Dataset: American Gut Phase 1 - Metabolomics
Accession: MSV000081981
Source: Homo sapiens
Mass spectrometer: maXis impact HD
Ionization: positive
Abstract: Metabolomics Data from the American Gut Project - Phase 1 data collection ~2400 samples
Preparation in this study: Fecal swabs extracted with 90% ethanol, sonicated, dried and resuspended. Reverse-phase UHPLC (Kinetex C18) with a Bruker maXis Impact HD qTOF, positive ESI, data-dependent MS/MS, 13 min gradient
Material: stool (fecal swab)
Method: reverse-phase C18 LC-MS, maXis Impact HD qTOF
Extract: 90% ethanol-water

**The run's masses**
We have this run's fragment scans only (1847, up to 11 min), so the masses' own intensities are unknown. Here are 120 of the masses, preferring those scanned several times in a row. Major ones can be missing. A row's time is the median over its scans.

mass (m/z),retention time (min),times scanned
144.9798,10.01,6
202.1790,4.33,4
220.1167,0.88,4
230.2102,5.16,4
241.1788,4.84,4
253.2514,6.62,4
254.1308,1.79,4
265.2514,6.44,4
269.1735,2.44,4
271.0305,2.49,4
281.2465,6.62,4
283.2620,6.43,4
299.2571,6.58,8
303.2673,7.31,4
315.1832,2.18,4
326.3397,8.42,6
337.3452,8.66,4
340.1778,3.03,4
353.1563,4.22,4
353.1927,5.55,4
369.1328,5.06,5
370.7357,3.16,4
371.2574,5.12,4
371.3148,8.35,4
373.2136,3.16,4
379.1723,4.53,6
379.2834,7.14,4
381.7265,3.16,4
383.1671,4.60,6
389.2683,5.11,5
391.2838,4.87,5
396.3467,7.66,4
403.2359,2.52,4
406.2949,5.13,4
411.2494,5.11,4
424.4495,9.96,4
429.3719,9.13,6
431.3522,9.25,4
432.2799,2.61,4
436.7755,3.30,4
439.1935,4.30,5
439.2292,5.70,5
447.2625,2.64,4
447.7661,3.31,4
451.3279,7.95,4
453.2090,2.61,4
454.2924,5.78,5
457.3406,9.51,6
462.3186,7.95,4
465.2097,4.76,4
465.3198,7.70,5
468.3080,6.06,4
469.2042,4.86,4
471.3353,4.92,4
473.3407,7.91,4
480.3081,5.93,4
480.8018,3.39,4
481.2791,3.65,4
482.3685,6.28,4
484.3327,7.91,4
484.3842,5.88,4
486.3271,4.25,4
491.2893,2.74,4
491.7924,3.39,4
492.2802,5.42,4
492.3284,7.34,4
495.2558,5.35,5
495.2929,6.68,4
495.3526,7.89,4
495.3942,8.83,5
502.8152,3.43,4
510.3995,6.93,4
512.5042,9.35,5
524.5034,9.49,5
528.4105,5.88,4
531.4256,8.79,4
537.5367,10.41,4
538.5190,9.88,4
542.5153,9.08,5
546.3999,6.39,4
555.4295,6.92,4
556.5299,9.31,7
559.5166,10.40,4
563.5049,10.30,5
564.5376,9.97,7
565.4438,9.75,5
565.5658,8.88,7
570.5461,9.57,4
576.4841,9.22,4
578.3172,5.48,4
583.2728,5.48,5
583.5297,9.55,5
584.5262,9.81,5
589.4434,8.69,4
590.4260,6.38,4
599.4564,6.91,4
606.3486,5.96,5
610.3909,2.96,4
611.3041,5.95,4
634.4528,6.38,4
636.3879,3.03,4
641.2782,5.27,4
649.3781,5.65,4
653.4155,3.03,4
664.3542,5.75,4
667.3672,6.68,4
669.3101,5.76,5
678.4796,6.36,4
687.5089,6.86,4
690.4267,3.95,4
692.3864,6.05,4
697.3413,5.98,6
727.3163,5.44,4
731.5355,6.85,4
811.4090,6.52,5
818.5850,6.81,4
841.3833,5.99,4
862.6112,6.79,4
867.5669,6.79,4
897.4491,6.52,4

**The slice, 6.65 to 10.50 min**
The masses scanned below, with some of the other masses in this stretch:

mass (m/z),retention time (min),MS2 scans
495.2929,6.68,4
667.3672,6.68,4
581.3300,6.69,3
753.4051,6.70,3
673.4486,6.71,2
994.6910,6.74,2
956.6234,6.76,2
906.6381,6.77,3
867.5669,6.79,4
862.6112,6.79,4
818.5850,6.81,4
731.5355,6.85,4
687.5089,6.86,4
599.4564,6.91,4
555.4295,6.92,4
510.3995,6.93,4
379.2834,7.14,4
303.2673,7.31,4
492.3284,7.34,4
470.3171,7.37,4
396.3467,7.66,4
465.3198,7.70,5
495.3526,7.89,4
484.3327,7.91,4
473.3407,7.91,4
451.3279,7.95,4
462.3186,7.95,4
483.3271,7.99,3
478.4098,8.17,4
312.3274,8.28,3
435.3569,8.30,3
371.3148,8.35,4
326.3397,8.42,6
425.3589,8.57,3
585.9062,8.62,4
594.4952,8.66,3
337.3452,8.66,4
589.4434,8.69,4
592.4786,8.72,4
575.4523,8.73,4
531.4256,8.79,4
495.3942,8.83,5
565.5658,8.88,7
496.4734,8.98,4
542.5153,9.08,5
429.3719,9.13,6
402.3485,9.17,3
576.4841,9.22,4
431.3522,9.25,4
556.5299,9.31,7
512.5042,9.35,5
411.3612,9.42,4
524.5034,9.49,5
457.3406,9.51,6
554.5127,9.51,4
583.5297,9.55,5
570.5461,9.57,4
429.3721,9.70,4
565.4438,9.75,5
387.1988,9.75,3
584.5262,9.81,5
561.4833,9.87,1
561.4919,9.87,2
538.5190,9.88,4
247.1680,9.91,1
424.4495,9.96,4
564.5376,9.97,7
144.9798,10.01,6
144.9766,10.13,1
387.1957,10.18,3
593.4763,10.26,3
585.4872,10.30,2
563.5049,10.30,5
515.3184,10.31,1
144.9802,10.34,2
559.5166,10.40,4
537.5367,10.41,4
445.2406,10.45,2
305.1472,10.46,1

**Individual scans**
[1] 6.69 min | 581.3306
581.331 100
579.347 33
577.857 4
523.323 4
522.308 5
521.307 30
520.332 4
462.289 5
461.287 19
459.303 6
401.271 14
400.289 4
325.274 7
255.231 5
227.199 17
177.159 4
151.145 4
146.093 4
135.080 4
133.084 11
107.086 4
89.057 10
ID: Ion formula probably C29H50NaO10+. A better scan would help confirm this.

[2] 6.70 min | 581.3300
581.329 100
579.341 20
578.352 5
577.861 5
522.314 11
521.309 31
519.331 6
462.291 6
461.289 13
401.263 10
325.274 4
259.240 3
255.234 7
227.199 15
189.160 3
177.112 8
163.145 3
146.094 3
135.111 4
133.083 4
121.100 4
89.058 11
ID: Ion formula probably C29H50NaO10+. A better scan would help confirm this.
Fragment ions:
177.112 = C8H17O4+
227.199 = C14H27O2+
325.274 = C20H37O3+
519.331 = C28H48NaO7+ (loss of CH2O3)
581.329 = C29H50NaO10+ precursor

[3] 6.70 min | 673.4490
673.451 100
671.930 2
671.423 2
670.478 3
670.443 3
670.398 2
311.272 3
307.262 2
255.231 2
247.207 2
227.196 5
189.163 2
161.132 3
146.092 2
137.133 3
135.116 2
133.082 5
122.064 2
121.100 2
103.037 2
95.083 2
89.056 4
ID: Ion formula probably C36H65O11+. A better scan would help confirm this.

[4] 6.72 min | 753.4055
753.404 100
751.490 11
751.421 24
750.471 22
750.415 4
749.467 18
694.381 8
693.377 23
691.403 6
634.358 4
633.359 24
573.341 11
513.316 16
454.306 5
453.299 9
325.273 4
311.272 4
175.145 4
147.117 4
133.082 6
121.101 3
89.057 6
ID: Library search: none. Formula: undetermined. Mass differences fit C6H12O6 to 573.341. Fragments with one fitting formula: 147.117 C11H15+, 121.101 C9H13+.

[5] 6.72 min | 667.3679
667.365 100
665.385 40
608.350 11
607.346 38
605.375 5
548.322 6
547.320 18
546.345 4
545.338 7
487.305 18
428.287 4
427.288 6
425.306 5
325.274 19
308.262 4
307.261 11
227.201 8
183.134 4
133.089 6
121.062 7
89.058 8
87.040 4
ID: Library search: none. Formula: undetermined. Mass differences fit C2H4O2 to 607.346, C6H12O6 to 487.305.

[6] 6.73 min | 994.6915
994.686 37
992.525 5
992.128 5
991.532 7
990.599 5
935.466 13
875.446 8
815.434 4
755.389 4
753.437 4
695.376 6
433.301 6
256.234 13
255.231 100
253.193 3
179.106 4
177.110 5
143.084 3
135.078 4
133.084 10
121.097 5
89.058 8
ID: Tentatively CCCCCCCCCCCCCC(=O)OCCOCCOCCOCCOCCOCCOCCOCCOCCOCCOCCOCCOCCOCCOCCOCCOCCO or a related isomer (C48H96O19, [M+NH4]+). A better scan would help confirm this.
Fragment ions:
179.106 = C11H15O2+
255.231 = C16H31O2+
994.686 = C48H100NO19+ precursor

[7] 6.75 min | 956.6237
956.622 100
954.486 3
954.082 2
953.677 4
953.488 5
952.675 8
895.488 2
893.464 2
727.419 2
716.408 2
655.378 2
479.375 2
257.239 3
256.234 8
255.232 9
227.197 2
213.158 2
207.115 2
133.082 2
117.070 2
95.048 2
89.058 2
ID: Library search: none. Formula: undetermined. Fragments with one fitting formula: 117.070 C9H9+.

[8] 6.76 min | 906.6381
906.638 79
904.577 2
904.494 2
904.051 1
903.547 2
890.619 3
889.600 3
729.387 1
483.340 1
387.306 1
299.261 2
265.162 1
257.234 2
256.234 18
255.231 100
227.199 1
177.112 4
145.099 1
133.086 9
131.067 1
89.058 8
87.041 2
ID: Likely CCCCCCCCCCCCCC(=O)OCCOCCOCCOCCOCCOCCOCCOCCOCCOCCOCCOCCOCCOCCOCCO or a close isomer (C44H88O17, [M+NH4]+). Likely class: Fatty Acyls.
Fragment ions:
255.231 = C16H31O2+
906.638 = C44H92NO17+ precursor

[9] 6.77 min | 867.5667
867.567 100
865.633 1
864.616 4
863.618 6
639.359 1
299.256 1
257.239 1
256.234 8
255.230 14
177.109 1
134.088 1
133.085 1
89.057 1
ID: Ion formula probably C42H84NaO16+. This ion alone may not settle the call.

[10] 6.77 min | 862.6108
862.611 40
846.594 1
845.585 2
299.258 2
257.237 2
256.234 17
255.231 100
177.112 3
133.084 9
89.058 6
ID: Likely CCCCCCCCCCCCCC(=O)OCCOCCOCCOCCOCCOCCOCCOCCOCCOCCOCCOCCOCCOCCO or a close isomer (C42H84O16, [M+NH4]+). Likely class: Fatty Acyls.
Fragment ions:
255.231 = C16H31O2+
862.611 = C42H88NO16+ precursor

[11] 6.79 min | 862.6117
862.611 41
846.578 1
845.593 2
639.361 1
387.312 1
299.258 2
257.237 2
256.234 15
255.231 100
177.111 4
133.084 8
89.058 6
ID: Likely CCCCCCCCCCCCCC(=O)OCCOCCOCCOCCOCCOCCOCCOCCOCCOCCOCCOCCOCCOCCO or a close isomer (C42H84O16, [M+NH4]+).
Fragment ions:
255.231 = C16H31O2+
862.611 = C42H88NO16+ precursor

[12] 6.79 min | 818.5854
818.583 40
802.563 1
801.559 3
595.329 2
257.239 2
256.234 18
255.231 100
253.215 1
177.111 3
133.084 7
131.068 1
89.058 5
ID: Likely CCCCCCCCCCCCCC(=O)OCCOCCOCCOCCOCCOCCOCCOCCOCCOCCOCCOCCOCCO or a close isomer (C40H80O15, [M+NH4]+). Likely class: Fatty Acyls.
Fragment ions:
255.231 = C16H31O2+
818.583 = C40H84NO15+ precursor

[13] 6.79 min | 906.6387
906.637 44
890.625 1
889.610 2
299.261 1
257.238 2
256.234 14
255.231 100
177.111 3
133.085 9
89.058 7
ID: Likely CCCCCCCCCCCCCC(=O)OCCOCCOCCOCCOCCOCCOCCOCCOCCOCCOCCOCCOCCOCCOCCO or a close isomer (C44H88O17, [M+NH4]+). Likely class: Fatty Acyls.
Fragment ions:
255.231 = C16H31O2+
906.637 = C44H92NO17+ precursor

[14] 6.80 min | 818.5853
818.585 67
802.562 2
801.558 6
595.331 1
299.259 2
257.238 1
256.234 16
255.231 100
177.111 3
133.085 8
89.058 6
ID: Likely CCCCCCCCCCCCCC(=O)OCCOCCOCCOCCOCCOCCOCCOCCOCCOCCOCCOCCOCCO or a close isomer (C40H80O15, [M+NH4]+).
Fragment ions:
255.231 = C16H31O2+
801.558 = C40H81O15+ (loss of NH3)
818.585 = C40H84NO15+ precursor

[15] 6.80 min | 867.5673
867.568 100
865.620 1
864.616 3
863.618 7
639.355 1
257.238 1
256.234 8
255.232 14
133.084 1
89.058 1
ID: Appears at about the same time as scan 10, and the two masses fit one molecule, C42H84O16, as [M+NH4]+ there and [M+Na]+ here. That would make the ion C42H84NaO16+.

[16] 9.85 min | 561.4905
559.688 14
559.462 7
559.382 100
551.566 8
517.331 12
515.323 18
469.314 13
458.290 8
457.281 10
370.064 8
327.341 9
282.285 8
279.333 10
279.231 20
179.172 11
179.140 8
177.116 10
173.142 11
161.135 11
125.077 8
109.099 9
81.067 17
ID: Ion formula probably C36H65O4+. A better scan would help confirm this. Some main peaks are unassigned, so the spectrum may be mixed.

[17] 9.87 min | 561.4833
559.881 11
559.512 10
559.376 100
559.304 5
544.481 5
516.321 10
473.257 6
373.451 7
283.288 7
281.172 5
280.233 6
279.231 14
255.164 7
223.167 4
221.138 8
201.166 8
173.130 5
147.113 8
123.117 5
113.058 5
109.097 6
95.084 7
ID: Ion formula probably C34H66NaO4+. This ion alone may not settle the call.

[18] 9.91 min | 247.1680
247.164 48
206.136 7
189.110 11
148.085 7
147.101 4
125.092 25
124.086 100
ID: Ion formula probably C12H19N6+. A better scan would help confirm this.

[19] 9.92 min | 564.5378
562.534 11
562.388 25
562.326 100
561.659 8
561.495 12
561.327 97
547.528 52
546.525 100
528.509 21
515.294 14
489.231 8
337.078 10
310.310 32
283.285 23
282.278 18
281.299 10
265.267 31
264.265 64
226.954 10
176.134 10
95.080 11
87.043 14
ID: Composition C36H70NO3+; not identified further. Some main peaks are unassigned, so the spectrum may be mixed.

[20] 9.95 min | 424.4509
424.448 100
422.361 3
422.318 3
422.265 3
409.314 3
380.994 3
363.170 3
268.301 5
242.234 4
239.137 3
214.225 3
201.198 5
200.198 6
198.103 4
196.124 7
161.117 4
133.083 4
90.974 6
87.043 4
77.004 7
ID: Ion formula probably C28H58NO+. A better scan would help confirm this.

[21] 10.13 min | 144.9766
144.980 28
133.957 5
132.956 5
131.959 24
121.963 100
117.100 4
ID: Likely inorganic or metal-containing ion.

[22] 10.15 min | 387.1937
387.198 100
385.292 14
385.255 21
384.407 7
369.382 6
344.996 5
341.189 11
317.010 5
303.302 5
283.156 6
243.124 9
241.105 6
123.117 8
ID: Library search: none. Formula: undetermined. Mass differences fit CH2O2 to 341.189. Fragments with one fitting formula: 123.117 C9H15+.

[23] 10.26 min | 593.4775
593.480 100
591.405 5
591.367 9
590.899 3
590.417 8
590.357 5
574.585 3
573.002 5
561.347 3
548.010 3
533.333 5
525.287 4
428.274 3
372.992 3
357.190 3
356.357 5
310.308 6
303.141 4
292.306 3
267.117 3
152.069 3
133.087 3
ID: Ion formula probably C36H65O6+. A better scan would help confirm this.

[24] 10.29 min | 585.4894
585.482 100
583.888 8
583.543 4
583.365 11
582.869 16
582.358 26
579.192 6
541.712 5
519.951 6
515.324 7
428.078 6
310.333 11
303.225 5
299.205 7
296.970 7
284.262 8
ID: Ion formula probably C38H65O4+. A better scan would help confirm this.

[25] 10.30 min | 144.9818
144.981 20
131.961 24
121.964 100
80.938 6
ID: Likely inorganic or metal-containing ion.

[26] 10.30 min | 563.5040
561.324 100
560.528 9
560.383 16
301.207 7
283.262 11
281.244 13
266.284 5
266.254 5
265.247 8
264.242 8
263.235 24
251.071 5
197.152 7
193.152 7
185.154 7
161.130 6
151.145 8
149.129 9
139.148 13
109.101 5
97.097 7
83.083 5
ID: Ion formula probably C36H67O4+. Some main peaks are unassigned, so the spectrum may be mixed.

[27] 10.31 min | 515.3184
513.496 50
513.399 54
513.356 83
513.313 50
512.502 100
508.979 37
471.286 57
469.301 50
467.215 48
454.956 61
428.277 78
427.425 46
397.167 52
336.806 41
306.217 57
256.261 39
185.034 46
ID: Ion formula probably C34H43O4+. May be an in-source fragment.

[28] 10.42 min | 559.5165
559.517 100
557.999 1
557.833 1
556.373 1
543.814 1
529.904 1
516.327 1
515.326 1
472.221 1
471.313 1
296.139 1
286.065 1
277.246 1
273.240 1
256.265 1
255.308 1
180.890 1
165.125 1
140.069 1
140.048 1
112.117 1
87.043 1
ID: Ion formula probably C34H68N2NaO2+. This ion alone may not settle the call.

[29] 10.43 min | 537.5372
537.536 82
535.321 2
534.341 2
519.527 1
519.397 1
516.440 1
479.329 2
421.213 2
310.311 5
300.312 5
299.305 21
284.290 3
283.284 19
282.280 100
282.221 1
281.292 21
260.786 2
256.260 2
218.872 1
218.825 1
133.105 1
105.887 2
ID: Tentatively N-[2-(hexadecanoylamino)ethyl]hexadecanamide, CCCCCCCCCCCCCCCC(=O)NCCNC(=O)CCCCCCCCCCCCCCC or a related isomer (C34H68N2O2, [M+H]+). Likely class: Fatty Acyls. A better scan would help confirm this.
Fragment ions:
282.280 = C18H36NO+
299.305 = C18H39N2O+
310.311 = C20H40NO+
537.536 = C34H69N2O2+ precursor

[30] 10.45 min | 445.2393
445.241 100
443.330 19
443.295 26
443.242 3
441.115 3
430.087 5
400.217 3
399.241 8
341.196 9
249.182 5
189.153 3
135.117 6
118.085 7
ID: Composition C27H30FN4O+; not identified further. A better scan would help confirm this.

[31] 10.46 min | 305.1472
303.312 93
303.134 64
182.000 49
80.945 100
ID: Ion formula probably C14H22N2NaO4+. A better scan would help confirm this.

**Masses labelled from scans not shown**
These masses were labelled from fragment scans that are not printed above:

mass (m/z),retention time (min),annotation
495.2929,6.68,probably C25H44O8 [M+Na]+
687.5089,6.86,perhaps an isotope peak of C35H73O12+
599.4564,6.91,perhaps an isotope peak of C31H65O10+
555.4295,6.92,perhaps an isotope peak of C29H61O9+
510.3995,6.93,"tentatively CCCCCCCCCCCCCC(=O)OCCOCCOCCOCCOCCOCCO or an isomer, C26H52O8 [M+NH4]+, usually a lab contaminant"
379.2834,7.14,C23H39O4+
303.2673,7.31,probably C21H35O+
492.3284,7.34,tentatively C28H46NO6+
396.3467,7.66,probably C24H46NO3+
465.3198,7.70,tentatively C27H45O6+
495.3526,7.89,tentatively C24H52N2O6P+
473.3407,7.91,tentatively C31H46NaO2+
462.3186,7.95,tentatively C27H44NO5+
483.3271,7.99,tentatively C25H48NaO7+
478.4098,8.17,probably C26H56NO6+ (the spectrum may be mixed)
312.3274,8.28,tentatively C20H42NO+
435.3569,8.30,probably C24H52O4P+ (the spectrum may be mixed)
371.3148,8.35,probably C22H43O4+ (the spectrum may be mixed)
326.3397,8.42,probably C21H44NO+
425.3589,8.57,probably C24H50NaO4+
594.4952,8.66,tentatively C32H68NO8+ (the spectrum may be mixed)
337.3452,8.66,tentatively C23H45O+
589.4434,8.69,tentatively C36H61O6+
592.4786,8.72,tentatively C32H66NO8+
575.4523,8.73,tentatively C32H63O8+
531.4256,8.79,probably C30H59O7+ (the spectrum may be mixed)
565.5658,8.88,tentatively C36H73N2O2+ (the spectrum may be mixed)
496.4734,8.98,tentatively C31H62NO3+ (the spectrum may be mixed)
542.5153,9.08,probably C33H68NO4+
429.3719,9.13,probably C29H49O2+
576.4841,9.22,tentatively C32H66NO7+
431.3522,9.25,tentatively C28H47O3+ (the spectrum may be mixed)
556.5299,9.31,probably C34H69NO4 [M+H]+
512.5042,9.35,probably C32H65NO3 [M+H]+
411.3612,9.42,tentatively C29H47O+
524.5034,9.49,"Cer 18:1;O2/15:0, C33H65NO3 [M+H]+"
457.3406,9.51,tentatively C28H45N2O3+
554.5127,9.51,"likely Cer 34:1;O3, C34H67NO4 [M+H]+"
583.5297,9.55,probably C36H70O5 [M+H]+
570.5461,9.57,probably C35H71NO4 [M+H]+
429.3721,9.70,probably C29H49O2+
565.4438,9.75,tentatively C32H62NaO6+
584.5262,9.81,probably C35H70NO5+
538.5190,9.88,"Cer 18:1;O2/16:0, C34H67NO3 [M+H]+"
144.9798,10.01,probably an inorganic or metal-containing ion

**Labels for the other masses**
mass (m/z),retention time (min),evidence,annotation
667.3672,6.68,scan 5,unassigned
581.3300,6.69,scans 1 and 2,tentatively C29H50NaO10+
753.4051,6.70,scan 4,unassigned
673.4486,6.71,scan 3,tentatively C36H65O11+
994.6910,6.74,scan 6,"tentatively CCCCCCCCCCCCCC(=O)OCCOCCOCCOCCOCCOCCOCCOCCOCCOCCOCCOCCOCCOCCOCCOCCOCCO or an isomer, C48H96O19 [M+NH4]+, usually a lab contaminant"
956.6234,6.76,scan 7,unassigned
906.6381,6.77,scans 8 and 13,"likely CCCCCCCCCCCCCC(=O)OCCOCCOCCOCCOCCOCCOCCOCCOCCOCCOCCOCCOCCOCCOCCO or an isomer, C44H88O17 [M+NH4]+, usually a lab contaminant"
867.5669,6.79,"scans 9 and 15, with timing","probably [M+Na]+ of the molecule that gives 862.6112 (C42H84O16), usually a lab contaminant"
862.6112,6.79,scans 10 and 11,"likely CCCCCCCCCCCCCC(=O)OCCOCCOCCOCCOCCOCCOCCOCCOCCOCCOCCOCCOCCOCCO or an isomer, C42H84O16 [M+NH4]+, usually a lab contaminant"
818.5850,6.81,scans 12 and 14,"likely CCCCCCCCCCCCCC(=O)OCCOCCOCCOCCOCCOCCOCCOCCOCCOCCOCCOCCOCCO or an isomer, C40H80O15 [M+NH4]+, usually a lab contaminant"
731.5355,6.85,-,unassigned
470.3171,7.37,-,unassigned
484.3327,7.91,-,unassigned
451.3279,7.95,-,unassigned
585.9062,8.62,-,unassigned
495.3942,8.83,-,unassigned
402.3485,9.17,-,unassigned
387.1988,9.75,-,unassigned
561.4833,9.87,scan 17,tentatively C34H66NaO4+
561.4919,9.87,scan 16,tentatively C36H65O4+ (the spectrum may be mixed)
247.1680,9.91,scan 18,tentatively C12H19N6+
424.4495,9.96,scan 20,tentatively C28H58NO+
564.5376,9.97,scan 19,probably C36H70NO3+ (the spectrum may be mixed)
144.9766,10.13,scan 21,probably an inorganic or metal-containing ion
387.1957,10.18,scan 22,unassigned
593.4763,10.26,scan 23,tentatively C36H65O6+
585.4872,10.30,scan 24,tentatively C38H65O4+
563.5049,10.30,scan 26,tentatively C36H67O4+ (the spectrum may be mixed)
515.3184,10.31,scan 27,tentatively C34H43O4+
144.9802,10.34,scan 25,probably an inorganic or metal-containing ion
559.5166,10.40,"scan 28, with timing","probably [M+Na]+ of the molecule that gives 537.5367 (tentatively N-[2-(hexadecanoylamino)ethyl]hexadecanamide or an isomer), usually a lab contaminant"
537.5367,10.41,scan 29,"tentatively N-[2-(hexadecanoylamino)ethyl]hexadecanamide or an isomer, C34H68N2O2 [M+H]+, usually a lab contaminant"
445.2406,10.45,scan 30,probably C27H30FN4O+
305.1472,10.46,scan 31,tentatively C14H22N2NaO4+

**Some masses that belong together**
- At 6.79 min, 2 masses probably come from one molecule, likely CCCCCCCCCCCCCC(=O)OCCOCCOCCOCCOCCOCCOCCOCCOCCOCCOCCOCCOCCOCCO or an isomer (C42H84O16), usually a lab contaminant: 862.6112 [M+NH4]+ and 867.5669 [M+Na]+.
- At 10.41 min, 2 masses probably come from one molecule, tentatively N-[2-(hexadecanoylamino)ethyl]hexadecanamide or an isomer (C34H68N2O2), usually a lab contaminant: 537.5367 [M+H]+ and 559.5166 [M+Na]+.